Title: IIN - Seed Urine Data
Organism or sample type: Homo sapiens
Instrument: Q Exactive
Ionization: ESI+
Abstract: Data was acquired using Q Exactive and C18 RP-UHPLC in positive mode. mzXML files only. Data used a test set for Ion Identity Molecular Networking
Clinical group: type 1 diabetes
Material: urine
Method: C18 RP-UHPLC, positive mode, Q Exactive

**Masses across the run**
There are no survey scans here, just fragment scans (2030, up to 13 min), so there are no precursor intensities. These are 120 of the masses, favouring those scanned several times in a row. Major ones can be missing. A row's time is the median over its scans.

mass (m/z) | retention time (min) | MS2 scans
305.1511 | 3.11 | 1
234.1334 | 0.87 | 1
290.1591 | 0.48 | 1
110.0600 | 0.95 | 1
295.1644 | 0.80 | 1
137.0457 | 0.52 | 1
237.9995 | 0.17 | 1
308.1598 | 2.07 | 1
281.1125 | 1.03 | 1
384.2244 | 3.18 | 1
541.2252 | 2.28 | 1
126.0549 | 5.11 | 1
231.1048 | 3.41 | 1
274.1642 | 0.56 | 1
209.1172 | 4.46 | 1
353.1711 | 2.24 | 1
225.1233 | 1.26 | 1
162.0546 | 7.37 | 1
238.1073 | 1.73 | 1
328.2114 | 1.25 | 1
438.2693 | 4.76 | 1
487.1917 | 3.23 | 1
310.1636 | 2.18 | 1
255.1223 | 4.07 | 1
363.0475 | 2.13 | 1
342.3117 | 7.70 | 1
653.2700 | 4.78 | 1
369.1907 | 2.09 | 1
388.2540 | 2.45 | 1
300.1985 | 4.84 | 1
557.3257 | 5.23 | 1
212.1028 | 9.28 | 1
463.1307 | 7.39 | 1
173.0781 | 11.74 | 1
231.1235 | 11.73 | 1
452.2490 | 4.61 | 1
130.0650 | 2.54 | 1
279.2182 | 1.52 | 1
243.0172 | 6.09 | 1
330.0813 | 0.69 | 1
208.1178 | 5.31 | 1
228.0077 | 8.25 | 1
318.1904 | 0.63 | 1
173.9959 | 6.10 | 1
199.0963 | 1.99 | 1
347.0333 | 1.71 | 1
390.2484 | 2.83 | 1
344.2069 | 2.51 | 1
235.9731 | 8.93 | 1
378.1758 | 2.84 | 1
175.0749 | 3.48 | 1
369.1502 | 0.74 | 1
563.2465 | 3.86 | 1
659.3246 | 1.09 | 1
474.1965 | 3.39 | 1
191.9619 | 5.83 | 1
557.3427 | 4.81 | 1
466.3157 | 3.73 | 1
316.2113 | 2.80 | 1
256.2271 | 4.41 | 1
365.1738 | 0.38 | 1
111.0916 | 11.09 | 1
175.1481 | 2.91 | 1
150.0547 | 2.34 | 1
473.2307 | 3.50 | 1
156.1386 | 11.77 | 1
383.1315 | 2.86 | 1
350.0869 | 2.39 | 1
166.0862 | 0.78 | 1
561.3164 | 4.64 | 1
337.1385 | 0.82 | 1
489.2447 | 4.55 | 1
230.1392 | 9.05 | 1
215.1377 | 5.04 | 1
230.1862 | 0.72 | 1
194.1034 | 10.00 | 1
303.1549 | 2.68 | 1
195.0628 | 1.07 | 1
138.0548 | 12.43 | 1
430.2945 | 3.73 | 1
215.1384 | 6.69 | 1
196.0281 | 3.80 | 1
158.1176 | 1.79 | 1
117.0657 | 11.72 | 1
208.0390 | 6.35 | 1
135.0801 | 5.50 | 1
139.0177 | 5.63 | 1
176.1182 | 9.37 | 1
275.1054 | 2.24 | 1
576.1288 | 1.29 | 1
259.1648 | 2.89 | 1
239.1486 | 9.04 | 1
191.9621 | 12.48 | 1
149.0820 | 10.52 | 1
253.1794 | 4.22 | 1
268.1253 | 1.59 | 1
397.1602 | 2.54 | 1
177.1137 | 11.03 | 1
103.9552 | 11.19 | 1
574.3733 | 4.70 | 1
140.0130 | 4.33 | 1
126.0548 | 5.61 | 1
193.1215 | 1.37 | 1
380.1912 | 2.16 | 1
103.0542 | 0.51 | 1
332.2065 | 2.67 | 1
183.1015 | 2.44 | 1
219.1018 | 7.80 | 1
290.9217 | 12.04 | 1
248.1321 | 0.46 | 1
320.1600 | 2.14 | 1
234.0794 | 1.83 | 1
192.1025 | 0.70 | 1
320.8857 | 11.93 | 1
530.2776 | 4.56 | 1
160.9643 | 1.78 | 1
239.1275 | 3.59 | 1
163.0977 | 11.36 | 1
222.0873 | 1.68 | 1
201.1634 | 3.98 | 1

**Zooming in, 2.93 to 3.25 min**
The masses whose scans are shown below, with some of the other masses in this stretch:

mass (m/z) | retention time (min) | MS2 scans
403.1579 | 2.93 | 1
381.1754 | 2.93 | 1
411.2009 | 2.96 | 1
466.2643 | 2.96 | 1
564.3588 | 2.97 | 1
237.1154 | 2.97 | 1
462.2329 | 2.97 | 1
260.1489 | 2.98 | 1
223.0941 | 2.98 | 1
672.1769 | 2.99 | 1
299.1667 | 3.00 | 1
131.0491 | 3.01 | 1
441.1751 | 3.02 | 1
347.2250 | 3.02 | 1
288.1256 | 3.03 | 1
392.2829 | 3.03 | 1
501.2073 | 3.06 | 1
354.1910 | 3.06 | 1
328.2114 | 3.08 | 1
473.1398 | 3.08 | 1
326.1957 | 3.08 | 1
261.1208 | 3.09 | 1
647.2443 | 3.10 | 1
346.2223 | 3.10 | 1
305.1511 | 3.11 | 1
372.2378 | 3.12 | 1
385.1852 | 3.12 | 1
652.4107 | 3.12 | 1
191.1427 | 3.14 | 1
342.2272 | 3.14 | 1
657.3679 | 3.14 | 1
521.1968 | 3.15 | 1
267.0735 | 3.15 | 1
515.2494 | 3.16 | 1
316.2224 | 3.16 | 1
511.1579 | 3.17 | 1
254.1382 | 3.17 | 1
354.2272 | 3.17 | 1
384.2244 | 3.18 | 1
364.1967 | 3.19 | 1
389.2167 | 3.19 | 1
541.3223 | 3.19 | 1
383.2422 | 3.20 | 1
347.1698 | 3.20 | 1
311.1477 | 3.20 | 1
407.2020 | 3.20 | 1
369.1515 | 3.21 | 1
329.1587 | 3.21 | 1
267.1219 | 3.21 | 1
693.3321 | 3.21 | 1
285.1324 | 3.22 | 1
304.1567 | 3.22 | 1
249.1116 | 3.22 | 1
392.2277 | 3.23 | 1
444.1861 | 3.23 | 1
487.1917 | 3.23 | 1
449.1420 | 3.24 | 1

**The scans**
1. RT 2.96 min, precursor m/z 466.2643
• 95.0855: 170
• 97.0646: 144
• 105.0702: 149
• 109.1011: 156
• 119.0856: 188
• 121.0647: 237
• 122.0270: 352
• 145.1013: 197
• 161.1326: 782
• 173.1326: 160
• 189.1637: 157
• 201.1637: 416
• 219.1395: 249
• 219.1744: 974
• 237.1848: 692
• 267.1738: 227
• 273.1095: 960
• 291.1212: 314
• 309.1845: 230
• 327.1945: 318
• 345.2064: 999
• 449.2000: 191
Ion formula probably C21H40NO10+. (p = 0.59).
Assigned peaks: m/z 95.0855 C7H11+; m/z 97.0646 C6H9O+; m/z 105.0702 C8H9+; m/z 109.1011 C8H13+; m/z 119.0856 C9H11+; m/z 121.0647 C8H9O+; m/z 145.1013 C11H13+; m/z 161.1326 C12H17+; m/z 173.1326 C13H17+; m/z 189.1637 C14H21+; m/z 201.1637 C15H21+; m/z 219.1744 C15H23O+; m/z 237.1848 C15H25O2+

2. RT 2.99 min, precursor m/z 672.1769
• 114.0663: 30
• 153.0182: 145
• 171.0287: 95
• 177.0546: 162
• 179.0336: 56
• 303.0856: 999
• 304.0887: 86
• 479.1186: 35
Ion C28H34NO18+, likely [M+NH4]+ of C28H30O18; structure open. (p = 1.00).
Structure candidates for C28H30O18 [M+NH4]+, most likely first: Hesperetin 3',7-O-diglucuronide, COc1ccc(C2CC(=O)c3c(O)cc(OC4OC(C(=O)O)C(O)C(O)C4O)cc3O2)cc1OC1OC(C(=O)O)C(O)C(O)C1O, p=29%; COc1cc(C2CC(=O)c3c(O)cc(OC4OC(C(=O)O)C(O)C(O)C4O)cc3O2)ccc1OC1OC(C(=O)O)C(O)C(O)C1O, p=17%; Hesperetin 5,7-O-diglucuronide, COc1ccc(C2CC(=O)c3c(cc(OC4OC(C(=O)O)C(O)C(O)C4O)cc3OC3OC(C(=O)O)C(O)C(O)C3O)O2)cc1O, p=4%; other, p=50%
Assigned peaks: m/z 153.0182 C7H5O4+; m/z 171.0287 C7H7O5+; m/z 177.0546 C10H9O3+; m/z 179.0336 C9H7O4+; m/z 303.0856 C16H15O6+

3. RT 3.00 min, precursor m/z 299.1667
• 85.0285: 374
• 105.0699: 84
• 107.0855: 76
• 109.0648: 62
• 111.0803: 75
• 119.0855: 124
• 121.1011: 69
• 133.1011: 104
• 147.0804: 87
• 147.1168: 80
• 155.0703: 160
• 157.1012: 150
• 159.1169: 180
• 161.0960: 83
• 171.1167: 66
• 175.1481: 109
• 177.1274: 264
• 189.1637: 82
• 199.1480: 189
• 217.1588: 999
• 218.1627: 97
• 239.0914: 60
Ion C16H27O3S+, likely [M+H]+ of C16H26O3S; structure open. (p = 0.72).
Assigned peaks: m/z 85.0285 C4H5O2+; m/z 105.0699 C8H9+; m/z 107.0855 C8H11+; m/z 109.0648 C7H9O+; m/z 111.0803 C7H11O+; m/z 119.0855 C9H11+; m/z 121.1011 C9H13+; m/z 133.1011 C10H13+; m/z 147.0804 C10H11O+; m/z 147.1168 C11H15+; m/z 155.0703 C8H11O3+; m/z 157.1012 C12H13+; m/z 159.1169 C12H15+; m/z 161.0960 C11H13O+; m/z 171.1167 C13H15+; m/z 175.1481 C13H19+; m/z 177.1274 C12H17O+; m/z 189.1637 C14H21+; m/z 199.1480 C15H19+; m/z 217.1588 C15H21O+

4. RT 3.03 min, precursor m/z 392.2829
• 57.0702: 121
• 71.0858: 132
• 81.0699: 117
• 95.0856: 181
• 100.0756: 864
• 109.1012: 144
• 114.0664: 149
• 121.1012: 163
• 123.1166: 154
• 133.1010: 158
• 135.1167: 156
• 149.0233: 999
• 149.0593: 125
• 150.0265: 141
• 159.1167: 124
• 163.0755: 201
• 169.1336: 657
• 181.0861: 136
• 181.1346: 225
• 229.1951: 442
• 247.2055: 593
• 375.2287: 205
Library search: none. Formula: undetermined. By mass alone: 169.1336 C9H17N2O+, 159.1167 C12H15+, 135.1167 C10H15+, 133.1010 C10H13+, 123.1166 C9H15+, 121.1012 C9H13+, 109.1012 C8H13+, 100.0756 C5H10NO+, 95.0856 C7H11+, 81.0699 C6H9+, 71.0858 C5H11+, 57.0702 C4H9+.

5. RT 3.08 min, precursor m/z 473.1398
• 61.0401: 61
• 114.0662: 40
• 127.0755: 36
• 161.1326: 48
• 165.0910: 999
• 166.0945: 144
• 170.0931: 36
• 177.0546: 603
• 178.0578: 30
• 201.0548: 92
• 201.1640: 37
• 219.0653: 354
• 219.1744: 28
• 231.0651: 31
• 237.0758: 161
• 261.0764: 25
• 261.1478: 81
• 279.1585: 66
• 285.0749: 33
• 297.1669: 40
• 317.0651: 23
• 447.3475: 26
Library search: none. Formula candidates: C19H25N2O12+, score 0.80. Top candidate: [M+H]+ of C19H24N2O12. Assuming C19H25N2O12+: assigned product ions: 279.1585 C16H23O4+, 261.1478 C16H21O3+, 237.0758 C12H13O5+, 219.0653 C12H11O4+, 201.0548 C12H9O3+, 177.0546 C10H9O3+, 165.0910 C10H13O2+, 161.1326 C12H17+.

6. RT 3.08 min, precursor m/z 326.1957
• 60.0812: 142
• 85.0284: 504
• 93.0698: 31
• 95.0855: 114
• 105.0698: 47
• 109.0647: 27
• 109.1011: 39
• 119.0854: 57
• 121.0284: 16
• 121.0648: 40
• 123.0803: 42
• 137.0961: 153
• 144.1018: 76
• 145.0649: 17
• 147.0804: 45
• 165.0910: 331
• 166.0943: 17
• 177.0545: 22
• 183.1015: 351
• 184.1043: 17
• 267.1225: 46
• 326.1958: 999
acylcarnitine; CAR 10:3;O; C17H27NO5; [M+H]+. Only the carbons, unsaturation and extra oxygens of the chain are known.
Assigned peaks: m/z 60.0812 C3H10N+; m/z 85.0284 C4H5O2+; m/z 93.0698 C7H9+; m/z 95.0855 C7H11+; m/z 105.0698 C8H9+; m/z 109.0647 C7H9O+; m/z 109.1011 C8H13+; m/z 119.0854 C9H11+; m/z 121.0648 C8H9O+; m/z 123.0803 C8H11O+; m/z 137.0961 C9H13O+; m/z 144.1018 C7H14NO2+; m/z 147.0804 C10H11O+; m/z 165.0910 C10H13O2+; m/z 177.0545 C10H9O3+; m/z 183.1015 C10H15O3+; m/z 267.1225 C14H19O5+ (C3H9N lost); m/z 326.1958 C17H28NO5+ (precursor)

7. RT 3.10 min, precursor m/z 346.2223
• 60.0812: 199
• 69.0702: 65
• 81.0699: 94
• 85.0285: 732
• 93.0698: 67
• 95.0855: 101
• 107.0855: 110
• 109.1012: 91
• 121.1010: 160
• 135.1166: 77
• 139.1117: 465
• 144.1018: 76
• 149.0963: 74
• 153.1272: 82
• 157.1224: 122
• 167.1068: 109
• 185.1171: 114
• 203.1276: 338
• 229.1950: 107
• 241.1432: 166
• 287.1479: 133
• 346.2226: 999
CAR 10:1;O2, C17H31NO6, [M+H]+; acylcarnitine by its class-specific fragments.
Assigned peaks: m/z 60.0812 C3H10N+; m/z 69.0702 C5H9+; m/z 81.0699 C6H9+; m/z 85.0285 C4H5O2+; m/z 93.0698 C7H9+; m/z 95.0855 C7H11+; m/z 107.0855 C8H11+; m/z 109.1012 C8H13+; m/z 121.1010 C9H13+; m/z 135.1166 C10H15+; m/z 139.1117 C9H15O+; m/z 144.1018 C7H14NO2+; m/z 149.0963 C10H13O+; m/z 153.1272 C10H17O+; m/z 157.1224 C9H17O2+; m/z 167.1068 C10H15O2+; m/z 185.1171 C10H17O3+; m/z 203.1276 C10H19O4+; m/z 241.1432 C13H21O4+; m/z 287.1479 C14H23O6+ (C3H9N lost); m/z 346.2226 C17H32NO6+ (precursor)

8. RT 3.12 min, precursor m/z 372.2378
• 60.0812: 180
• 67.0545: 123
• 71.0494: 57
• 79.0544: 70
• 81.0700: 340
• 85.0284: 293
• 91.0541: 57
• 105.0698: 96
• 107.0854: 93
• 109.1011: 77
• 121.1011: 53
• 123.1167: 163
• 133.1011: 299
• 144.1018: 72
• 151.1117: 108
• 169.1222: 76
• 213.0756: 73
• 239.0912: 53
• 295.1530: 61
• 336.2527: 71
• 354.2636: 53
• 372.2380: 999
Level 3: CAR 12:2;O2 | C19H33NO6 | [M+H]+. The places of the oxygens and of any double bond are not determined.
Assigned peaks: m/z 60.0812 C3H10N+; m/z 67.0545 C5H7+; m/z 71.0494 C4H7O+; m/z 79.0544 C6H7+; m/z 81.0700 C6H9+; m/z 85.0284 C4H5O2+; m/z 91.0541 C7H7+; m/z 105.0698 C8H9+; m/z 107.0854 C8H11+; m/z 109.1011 C8H13+; m/z 121.1011 C9H13+; m/z 123.1167 C9H15+; m/z 133.1011 C10H13+; m/z 144.1018 C7H14NO2+; m/z 151.1117 C10H15O+; m/z 169.1222 C10H17O2+; m/z 213.0756 C10H13O5+; m/z 295.1530 C16H23O5+; m/z 372.2380 C19H34NO6+ (precursor)

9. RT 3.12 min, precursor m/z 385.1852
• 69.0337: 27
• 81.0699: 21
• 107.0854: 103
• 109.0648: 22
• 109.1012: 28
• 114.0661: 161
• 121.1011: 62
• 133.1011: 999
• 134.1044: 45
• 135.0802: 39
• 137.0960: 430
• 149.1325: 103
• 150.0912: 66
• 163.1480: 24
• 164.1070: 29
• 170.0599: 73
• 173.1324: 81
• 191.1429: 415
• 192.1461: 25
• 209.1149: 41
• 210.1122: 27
Ion C19H29O8+, likely [M+H]+ of C19H28O8; structure open. (p = 0.92). Likely class: Fatty Acyls.
Structure candidates for C19H28O8 [M+H]+, most likely first: CC1=CC(=O)CC(C)(C)C1C=CC(C)OC1OC(C(=O)O)C(O)C(O)C1O (in silico), p=13%; other, p=87%
Assigned peaks: m/z 107.0854 C8H11+; m/z 121.1011 C9H13+; m/z 133.1011 C10H13+; m/z 137.0960 C9H13O+; m/z 149.1325 C11H17+; m/z 173.1324 C13H17+; m/z 191.1429 C13H19O+

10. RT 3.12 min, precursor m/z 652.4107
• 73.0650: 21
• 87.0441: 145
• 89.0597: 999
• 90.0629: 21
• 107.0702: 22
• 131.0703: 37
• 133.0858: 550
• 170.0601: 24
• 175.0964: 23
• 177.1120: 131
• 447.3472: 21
C28H58O15, [M+NH4]+: HO-PEG14-OH or an isomer (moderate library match). OCCOCCOCCOCCOCCOCCOCCOCCOCCOCCOCCOCCOCCOCCO.
Assigned peaks: m/z 73.0650 C4H9O+; m/z 87.0441 C4H7O2+; m/z 89.0597 C4H9O2+; m/z 131.0703 C6H11O3+; m/z 133.0858 C6H13O3+; m/z 175.0964 C8H15O4+; m/z 177.1120 C8H17O4+

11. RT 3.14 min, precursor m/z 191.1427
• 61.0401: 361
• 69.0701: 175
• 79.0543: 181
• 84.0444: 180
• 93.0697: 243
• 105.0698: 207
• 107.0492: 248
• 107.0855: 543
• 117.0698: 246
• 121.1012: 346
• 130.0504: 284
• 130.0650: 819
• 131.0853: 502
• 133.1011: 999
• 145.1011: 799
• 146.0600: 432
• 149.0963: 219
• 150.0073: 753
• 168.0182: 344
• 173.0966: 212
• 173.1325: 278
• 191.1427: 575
The ion is C13H19O+. (p = 0.99).
Assigned peaks: m/z 69.0701 C5H9+; m/z 79.0543 C6H7+; m/z 93.0697 C7H9+ (C6H10O lost); m/z 105.0698 C8H9+ (C5H10O lost); m/z 107.0492 C7H7O+ (C6H12 lost); m/z 107.0855 C8H11+ (C5H8O lost); m/z 117.0698 C9H9+ (C4H10O lost); m/z 121.1012 C9H13+ (C4H6O lost); m/z 131.0853 C10H11+ (C3H8O lost); m/z 133.1011 C10H13+ (C3H6O lost); m/z 145.1011 C11H13+ (C2H6O lost); m/z 149.0963 C10H13O+ (C3H6 lost); m/z 173.1325 C13H17+ (H2O lost); m/z 191.1427 C13H19O+ (precursor)

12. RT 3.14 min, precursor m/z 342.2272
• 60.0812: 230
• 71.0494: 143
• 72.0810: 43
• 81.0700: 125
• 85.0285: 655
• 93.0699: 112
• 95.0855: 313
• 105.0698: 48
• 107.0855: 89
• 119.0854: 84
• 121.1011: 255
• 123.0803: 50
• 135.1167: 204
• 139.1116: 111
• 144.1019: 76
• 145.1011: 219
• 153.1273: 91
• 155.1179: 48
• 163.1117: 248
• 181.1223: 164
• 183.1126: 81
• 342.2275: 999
CAR 11:2;O, C18H31NO5, [M+H]+; acylcarnitine by its class-specific fragments.
Assigned peaks: m/z 60.0812 C3H10N+; m/z 71.0494 C4H7O+; m/z 72.0810 C4H10N+; m/z 81.0700 C6H9+; m/z 85.0285 C4H5O2+; m/z 93.0699 C7H9+; m/z 95.0855 C7H11+; m/z 105.0698 C8H9+; m/z 107.0855 C8H11+; m/z 119.0854 C9H11+; m/z 121.1011 C9H13+; m/z 123.0803 C8H11O+; m/z 135.1167 C10H15+; m/z 139.1116 C9H15O+; m/z 144.1019 C7H14NO2+; m/z 145.1011 C11H13+; m/z 153.1273 C10H17O+; m/z 163.1117 C11H15O+; m/z 181.1223 C11H17O2+; m/z 342.2275 C18H32NO5+ (precursor)

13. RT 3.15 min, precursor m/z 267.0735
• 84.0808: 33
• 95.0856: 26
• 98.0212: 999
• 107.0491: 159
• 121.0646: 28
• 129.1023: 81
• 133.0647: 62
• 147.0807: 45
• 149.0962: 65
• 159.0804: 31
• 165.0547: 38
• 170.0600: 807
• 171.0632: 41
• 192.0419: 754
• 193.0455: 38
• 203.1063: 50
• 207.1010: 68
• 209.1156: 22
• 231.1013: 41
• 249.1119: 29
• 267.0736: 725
Ion C13H12N2NaO3+, likely [M+Na]+ of C13H12N2O3; structure open. (p = 0.96).
Structure candidates for C13H12N2O3 [M+Na]+, most likely first: Indolyl-3-acryloylglycine, O=C(O)CNC(=O)C=Cc1c[nH]c2ccccc12, p=18%; 2-[3-(1H-indol-2-yl)prop-2-enoylamino]acetic acid, O=C(O)CNC(=O)C=Cc1cc2ccccc2[nH]1, p=18%; other, p=64%
Assigned peaks: m/z 98.0212 C2H5NNaO2+; m/z 107.0491 C7H7O+; m/z 133.0647 C9H9O+; m/z 147.0807 C10H11O+; m/z 170.0600 C11H8NO+ (C2H4NNaO2 lost); m/z 192.0419 C11H7NNaO+ (C2H5NO2 lost); m/z 267.0736 C13H12N2NaO3+ (precursor)

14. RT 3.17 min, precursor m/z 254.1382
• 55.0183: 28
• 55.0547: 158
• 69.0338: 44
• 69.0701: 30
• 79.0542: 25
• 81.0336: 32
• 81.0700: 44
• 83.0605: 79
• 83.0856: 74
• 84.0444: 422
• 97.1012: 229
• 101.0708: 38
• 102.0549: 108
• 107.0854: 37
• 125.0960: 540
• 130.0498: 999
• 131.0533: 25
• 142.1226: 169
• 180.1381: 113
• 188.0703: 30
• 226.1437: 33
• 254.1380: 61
The ion is C13H20NO4+. (p = 0.99).
Assigned peaks: m/z 55.0547 C4H7+; m/z 69.0338 C4H5O+; m/z 81.0700 C6H9+; m/z 83.0856 C6H11+; m/z 84.0444 C4H6NO+; m/z 97.1012 C7H13+; m/z 102.0549 C4H8NO2+; m/z 125.0960 C8H13O+; m/z 130.0498 C5H8NO3+; m/z 142.1226 C8H16NO+; m/z 180.1381 C11H18NO+ (C2H2O3 lost); m/z 254.1380 C13H20NO4+ (precursor)

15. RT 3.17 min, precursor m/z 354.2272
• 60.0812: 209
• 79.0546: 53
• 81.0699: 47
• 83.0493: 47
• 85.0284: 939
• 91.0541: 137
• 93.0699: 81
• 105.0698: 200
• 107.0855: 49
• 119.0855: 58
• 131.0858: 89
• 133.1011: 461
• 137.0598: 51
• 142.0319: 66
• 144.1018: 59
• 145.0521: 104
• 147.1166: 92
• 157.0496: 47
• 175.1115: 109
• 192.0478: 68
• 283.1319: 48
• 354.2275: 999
Elutes with scan 8, and the two masses fit one molecule, C19H33NO6, as [M+H]+ there and [M+H-H2O]+ here. From this scan alone: Lipid: CAR 12:3;O (C19H31NO5, [M+H]+). The places of the oxygens and of any double bond are not determined.
Assigned peaks: m/z 60.0812 C3H10N+; m/z 79.0546 C6H7+; m/z 81.0699 C6H9+; m/z 83.0493 C5H7O+; m/z 85.0284 C4H5O2+; m/z 91.0541 C7H7+; m/z 93.0699 C7H9+; m/z 105.0698 C8H9+; m/z 107.0855 C8H11+; m/z 119.0855 C9H11+; m/z 131.0858 C10H11+; m/z 133.1011 C10H13+; m/z 137.0598 C8H9O2+; m/z 144.1018 C7H14NO2+; m/z 145.0521 C9H7NO+•; m/z 147.1166 C11H15+; m/z 157.0496 C7H9O4+; m/z 175.1115 C12H15O+; m/z 354.2275 C19H32NO5+ (precursor)

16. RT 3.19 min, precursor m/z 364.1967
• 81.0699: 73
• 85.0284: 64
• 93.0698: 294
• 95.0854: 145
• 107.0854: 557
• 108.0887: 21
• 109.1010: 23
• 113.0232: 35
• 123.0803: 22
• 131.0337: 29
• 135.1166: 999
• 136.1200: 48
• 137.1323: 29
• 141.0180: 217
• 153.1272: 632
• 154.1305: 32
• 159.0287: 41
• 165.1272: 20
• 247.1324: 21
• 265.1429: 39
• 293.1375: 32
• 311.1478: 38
Level 3: related to the [M+NH4]+ ion of 2-(hydroxymethyl)-6-[4-(hydroxymethyl)-1-propan-2-ylcyclohex-3-en-1-yl]oxyoxane-3,4,5-triol, CC(C)C1(OC2OC(CO)C(O)C(O)C2O)CC=C(CO)CC1, with +O -H2 (+13.9793 Da). So [M+NH4]+ of C16H26O8. Likely change: CH2 oxidized to a carbonyl. The link is tentative.
Assigned peaks: m/z 81.0699 C6H9+; m/z 85.0284 C4H5O2+; m/z 93.0698 C7H9+; m/z 95.0854 C7H11+; m/z 107.0854 C8H11+; m/z 109.1010 C8H13+; m/z 123.0803 C8H11O+; m/z 135.1166 C10H15+; m/z 141.0180 C6H5O4+; m/z 153.1272 C10H17O+; m/z 159.0287 C6H7O5+; m/z 311.1478 C16H23O6+ (2 H2O + NH3 lost)

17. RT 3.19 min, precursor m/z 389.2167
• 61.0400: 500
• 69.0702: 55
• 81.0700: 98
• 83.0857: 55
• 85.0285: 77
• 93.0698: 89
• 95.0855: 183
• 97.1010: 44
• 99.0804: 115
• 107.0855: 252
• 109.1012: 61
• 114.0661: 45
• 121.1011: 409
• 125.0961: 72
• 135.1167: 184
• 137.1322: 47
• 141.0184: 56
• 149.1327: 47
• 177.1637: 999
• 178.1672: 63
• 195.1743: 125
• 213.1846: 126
Ion C19H33O8+, likely [M+H]+ of C19H32O8; structure open. (p = 0.84).
Assigned peaks: m/z 69.0702 C5H9+; m/z 81.0700 C6H9+; m/z 83.0857 C6H11+; m/z 85.0285 C4H5O2+; m/z 93.0698 C7H9+; m/z 95.0855 C7H11+; m/z 97.1010 C7H13+; m/z 99.0804 C6H11O+; m/z 107.0855 C8H11+; m/z 109.1012 C8H13+; m/z 121.1011 C9H13+; m/z 125.0961 C8H13O+; m/z 135.1167 C10H15+; m/z 137.1322 C10H17+; m/z 141.0184 C6H5O4+; m/z 149.1327 C11H17+; m/z 177.1637 C13H21+; m/z 195.1743 C13H23O+; m/z 213.1846 C13H25O2+

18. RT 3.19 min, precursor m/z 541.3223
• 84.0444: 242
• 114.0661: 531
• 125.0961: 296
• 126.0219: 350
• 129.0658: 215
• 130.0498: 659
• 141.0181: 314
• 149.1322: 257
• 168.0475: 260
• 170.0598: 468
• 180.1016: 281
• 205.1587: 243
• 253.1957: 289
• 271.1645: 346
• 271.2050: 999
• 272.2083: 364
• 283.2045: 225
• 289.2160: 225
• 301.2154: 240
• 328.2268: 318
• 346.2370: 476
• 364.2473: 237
Ion formula probably C26H45N4O8+. A better scan would help confirm this. (p = 0.82).
Assigned peaks: m/z 84.0444 C4H6NO+; m/z 114.0661 C4H8N3O+; m/z 125.0961 C8H13O+; m/z 129.0658 C5H9N2O2+; m/z 130.0498 C5H8NO3+; m/z 141.0181 C6H5O4+; m/z 149.1322 C11H17+; m/z 170.0598 C11H8NO+; m/z 180.1016 C10H14NO2+; m/z 205.1587 C14H21O+; m/z 253.1957 C19H25+; m/z 271.1645 C13H23N2O4+; m/z 271.2050 C19H27O+; m/z 289.2160 C19H29O2+; m/z 301.2154 C20H29O2+; m/z 328.2268 C21H30NO2+; m/z 346.2370 C21H32NO3+; m/z 364.2473 C21H34NO4+

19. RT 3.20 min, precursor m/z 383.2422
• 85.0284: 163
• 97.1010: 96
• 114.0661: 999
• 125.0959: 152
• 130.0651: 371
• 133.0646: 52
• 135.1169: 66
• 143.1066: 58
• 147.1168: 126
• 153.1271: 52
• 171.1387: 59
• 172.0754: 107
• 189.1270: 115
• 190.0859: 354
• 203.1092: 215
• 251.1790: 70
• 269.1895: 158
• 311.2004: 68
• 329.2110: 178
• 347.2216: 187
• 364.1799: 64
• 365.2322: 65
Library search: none. Formula candidates: C22H31N4O2+, score 0.27. Losses from the precursor: 2 H2O to 347.2216, 3 H2O to 329.2110. By mass alone: 171.1387 C10H19O2+, 153.1271 C10H17O+, 147.1168 C11H15+, 143.1066 C8H15O2+, 135.1169 C10H15+, 130.0651 C9H8N+, 125.0959 C8H13O+, 114.0661 C4H8N3O+, 97.1010 C7H13+, 85.0284 C4H5O2+. Commonly read as 130.0651 (indole methylene), though other structures fit.

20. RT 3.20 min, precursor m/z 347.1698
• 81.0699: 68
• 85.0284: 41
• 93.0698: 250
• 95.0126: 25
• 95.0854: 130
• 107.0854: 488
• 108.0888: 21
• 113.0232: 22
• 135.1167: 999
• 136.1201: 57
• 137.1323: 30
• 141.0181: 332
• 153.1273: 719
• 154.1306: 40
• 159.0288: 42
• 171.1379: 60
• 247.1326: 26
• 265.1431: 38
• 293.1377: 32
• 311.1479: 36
Comes out with scan 16, and the two masses fit one molecule, C16H26O8, as [M+NH4]+ there and [M+H]+ here. That would make the ion C16H27O8+.
Assigned peaks: m/z 81.0699 C6H9+; m/z 85.0284 C4H5O2+; m/z 93.0698 C7H9+; m/z 95.0854 C7H11+; m/z 107.0854 C8H11+; m/z 135.1167 C10H15+; m/z 141.0181 C6H5O4+; m/z 153.1273 C10H17O+; m/z 159.0288 C6H7O5+; m/z 171.1379 C10H19O2+

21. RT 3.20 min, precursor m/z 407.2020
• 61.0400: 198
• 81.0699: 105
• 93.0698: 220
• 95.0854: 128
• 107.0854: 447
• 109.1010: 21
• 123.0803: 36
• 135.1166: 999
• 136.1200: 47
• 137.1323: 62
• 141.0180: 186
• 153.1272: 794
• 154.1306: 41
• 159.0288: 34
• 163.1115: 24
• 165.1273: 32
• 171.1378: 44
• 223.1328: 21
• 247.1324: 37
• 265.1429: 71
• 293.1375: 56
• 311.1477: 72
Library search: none. Formula candidates: C17H31N2O9+, score 0.56. Assuming C17H31N2O9+: peaks explained: 311.1477 C16H23O6+, 293.1375 C16H21O5+, 265.1429 C15H21O4+, 171.1378 C10H19O2+, 153.1272 C10H17O+, 141.0180 C6H5O4+, 137.1323 C10H17+, 135.1166 C10H15+, 107.0854 C8H11+, 95.0854 C7H11+, 93.0698 C7H9+, 81.0699 C6H9+.

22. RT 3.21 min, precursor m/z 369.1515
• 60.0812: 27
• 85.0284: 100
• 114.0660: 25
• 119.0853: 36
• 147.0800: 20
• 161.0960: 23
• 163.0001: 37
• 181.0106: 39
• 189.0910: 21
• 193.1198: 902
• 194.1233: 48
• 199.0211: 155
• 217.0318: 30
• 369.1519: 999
Appears at about the same time as scan 16, and the two masses fit one molecule, C16H26O8, as [M+NH4]+ there and [M+Na]+ here. That would make the ion C16H26NaO8+.
Assigned peaks: m/z 85.0284 C4H5O2+; m/z 119.0853 C9H11+; m/z 163.0001 C6H4NaO4+; m/z 181.0106 C6H6NaO5+; m/z 193.1198 C10H18NaO2+; m/z 199.0211 C6H8NaO6+; m/z 369.1519 C16H26NaO8+ (precursor)

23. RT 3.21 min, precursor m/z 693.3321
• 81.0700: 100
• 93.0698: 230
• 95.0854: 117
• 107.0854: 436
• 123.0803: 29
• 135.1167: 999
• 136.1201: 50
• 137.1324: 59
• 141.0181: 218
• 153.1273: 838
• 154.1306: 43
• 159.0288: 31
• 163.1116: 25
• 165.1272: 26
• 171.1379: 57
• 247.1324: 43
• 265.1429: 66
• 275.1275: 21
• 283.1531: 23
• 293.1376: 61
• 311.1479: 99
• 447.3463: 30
Comes out with scan 16, and the two masses fit one molecule, C16H26O8, as [M+NH4]+ there and [2M+H]+ here. The ion is then C32H53O16+.
Assigned peaks: m/z 81.0700 C6H9+; m/z 93.0698 C7H9+; m/z 95.0854 C7H11+; m/z 107.0854 C8H11+; m/z 135.1167 C10H15+; m/z 137.1324 C10H17+; m/z 141.0181 C6H5O4+; m/z 153.1273 C10H17O+; m/z 171.1379 C10H19O2+; m/z 247.1324 C15H19O3+; m/z 265.1429 C15H21O4+; m/z 293.1376 C16H21O5+; m/z 311.1479 C16H23O6+

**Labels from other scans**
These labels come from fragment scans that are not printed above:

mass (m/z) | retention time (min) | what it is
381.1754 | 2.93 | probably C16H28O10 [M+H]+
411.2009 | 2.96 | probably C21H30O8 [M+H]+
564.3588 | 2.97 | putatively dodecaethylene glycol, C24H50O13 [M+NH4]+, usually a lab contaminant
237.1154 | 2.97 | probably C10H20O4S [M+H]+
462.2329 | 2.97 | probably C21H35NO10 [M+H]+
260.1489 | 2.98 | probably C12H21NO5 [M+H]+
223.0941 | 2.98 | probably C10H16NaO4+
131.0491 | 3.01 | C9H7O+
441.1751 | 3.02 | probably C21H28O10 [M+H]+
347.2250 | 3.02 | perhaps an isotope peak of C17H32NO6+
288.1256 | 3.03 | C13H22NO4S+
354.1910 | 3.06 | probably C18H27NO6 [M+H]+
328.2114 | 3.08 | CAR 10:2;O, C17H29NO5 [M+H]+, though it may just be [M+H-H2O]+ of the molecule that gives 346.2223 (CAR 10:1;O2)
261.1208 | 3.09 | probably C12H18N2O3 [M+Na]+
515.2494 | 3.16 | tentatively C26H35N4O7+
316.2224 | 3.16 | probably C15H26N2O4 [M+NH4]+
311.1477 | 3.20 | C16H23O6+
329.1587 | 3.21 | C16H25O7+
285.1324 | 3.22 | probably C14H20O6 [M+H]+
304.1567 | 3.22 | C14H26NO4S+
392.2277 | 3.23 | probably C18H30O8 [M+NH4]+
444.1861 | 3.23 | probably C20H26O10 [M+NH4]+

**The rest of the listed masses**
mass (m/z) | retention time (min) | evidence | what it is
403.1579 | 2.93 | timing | probably [M+Na]+ of the molecule that gives 381.1754 (C16H28O10)
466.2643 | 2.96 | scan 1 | tentatively C21H40NO10+
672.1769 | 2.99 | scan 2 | probably C28H30O18 [M+NH4]+
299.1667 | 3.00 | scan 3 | probably C16H26O3S [M+H]+
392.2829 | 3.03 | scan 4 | not assigned
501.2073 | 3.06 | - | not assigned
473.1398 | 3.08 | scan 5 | not assigned
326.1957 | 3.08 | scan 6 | CAR 10:3;O, C17H27NO5 [M+H]+
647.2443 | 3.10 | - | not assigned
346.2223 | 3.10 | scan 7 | CAR 10:1;O2, C17H31NO6 [M+H]+
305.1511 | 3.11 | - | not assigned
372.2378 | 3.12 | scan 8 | CAR 12:2;O2, C19H33NO6 [M+H]+
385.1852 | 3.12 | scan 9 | probably C19H28O8 [M+H]+
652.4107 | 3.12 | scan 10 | tentatively HO-PEG14-OH or an isomer, C28H58O15 [M+NH4]+, usually a lab contaminant
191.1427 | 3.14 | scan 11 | C13H19O+
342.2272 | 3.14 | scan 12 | CAR 11:2;O, C18H31NO5 [M+H]+
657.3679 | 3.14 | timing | probably [M+Na]+ of the molecule that gives 652.4107 (tentatively HO-PEG14-OH or an isomer), usually a lab contaminant
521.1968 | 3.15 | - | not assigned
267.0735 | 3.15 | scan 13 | probably C13H12N2O3 [M+Na]+
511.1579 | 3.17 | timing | probably [2M+Na]+ of the molecule that gives 267.0735 (C13H12N2O3)
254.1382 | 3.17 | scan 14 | C13H20NO4+
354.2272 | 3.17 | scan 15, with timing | CAR 12:3;O, C19H31NO5 [M+H]+, though it may just be [M+H-H2O]+ of the molecule that gives 372.2378 (CAR 12:2;O2)
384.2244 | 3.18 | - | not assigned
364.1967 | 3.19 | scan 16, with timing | probably [M+NH4]+ of the molecule that gives 347.1698 (C16H26O8)
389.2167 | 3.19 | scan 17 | probably C19H32O8 [M+H]+
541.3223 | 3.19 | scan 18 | tentatively C26H45N4O8+
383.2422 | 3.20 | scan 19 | not assigned
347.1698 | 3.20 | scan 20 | probably C16H26O8 [M+H]+
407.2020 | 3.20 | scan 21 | not assigned
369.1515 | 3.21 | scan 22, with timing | probably [M+Na]+ of the molecule that gives 347.1698 (C16H26O8)
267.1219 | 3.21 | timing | probably [M+H-H2O]+ of the molecule that gives 285.1324 (C14H20O6)
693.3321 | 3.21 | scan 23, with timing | probably [2M+H]+ of the molecule that gives 347.1698 (C16H26O8)
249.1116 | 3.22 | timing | probably [M+H-2H2O]+ of the molecule that gives 285.1324 (C14H20O6)
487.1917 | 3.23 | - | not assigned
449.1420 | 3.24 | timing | probably [M+Na]+ of the molecule that gives 444.1861 (C20H26O10)

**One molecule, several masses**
- At 2.93 min, 2 masses probably come from one molecule, C16H28O10: 381.1754 [M+H]+ and 403.1579 [M+Na]+.
- At 3.12 min, 2 masses probably come from one molecule, tentatively HO-PEG14-OH or an isomer (C28H58O15), usually a lab contaminant: 652.4107 [M+NH4]+ and 657.3679 [M+Na]+.
- At 3.15 min, 2 masses probably come from one molecule, C13H12N2O3: 267.0735 [M+Na]+ and 511.1579 [2M+Na]+.
- At 3.20 min, 4 masses probably come from one molecule, C16H26O8: 347.1698 [M+H]+, 369.1515 [M+Na]+, 364.1967 [M+NH4]+ and 693.3321 [2M+H]+.
- At 3.22 min, 3 masses probably come from one molecule, C14H20O6: 285.1324 [M+H]+, 267.1219 [M+H-H2O]+ and 249.1116 [M+H-2H2O]+.
- At 3.23 min, 2 masses probably come from one molecule, C20H26O10: 444.1861 [M+NH4]+ and 449.1420 [M+Na]+.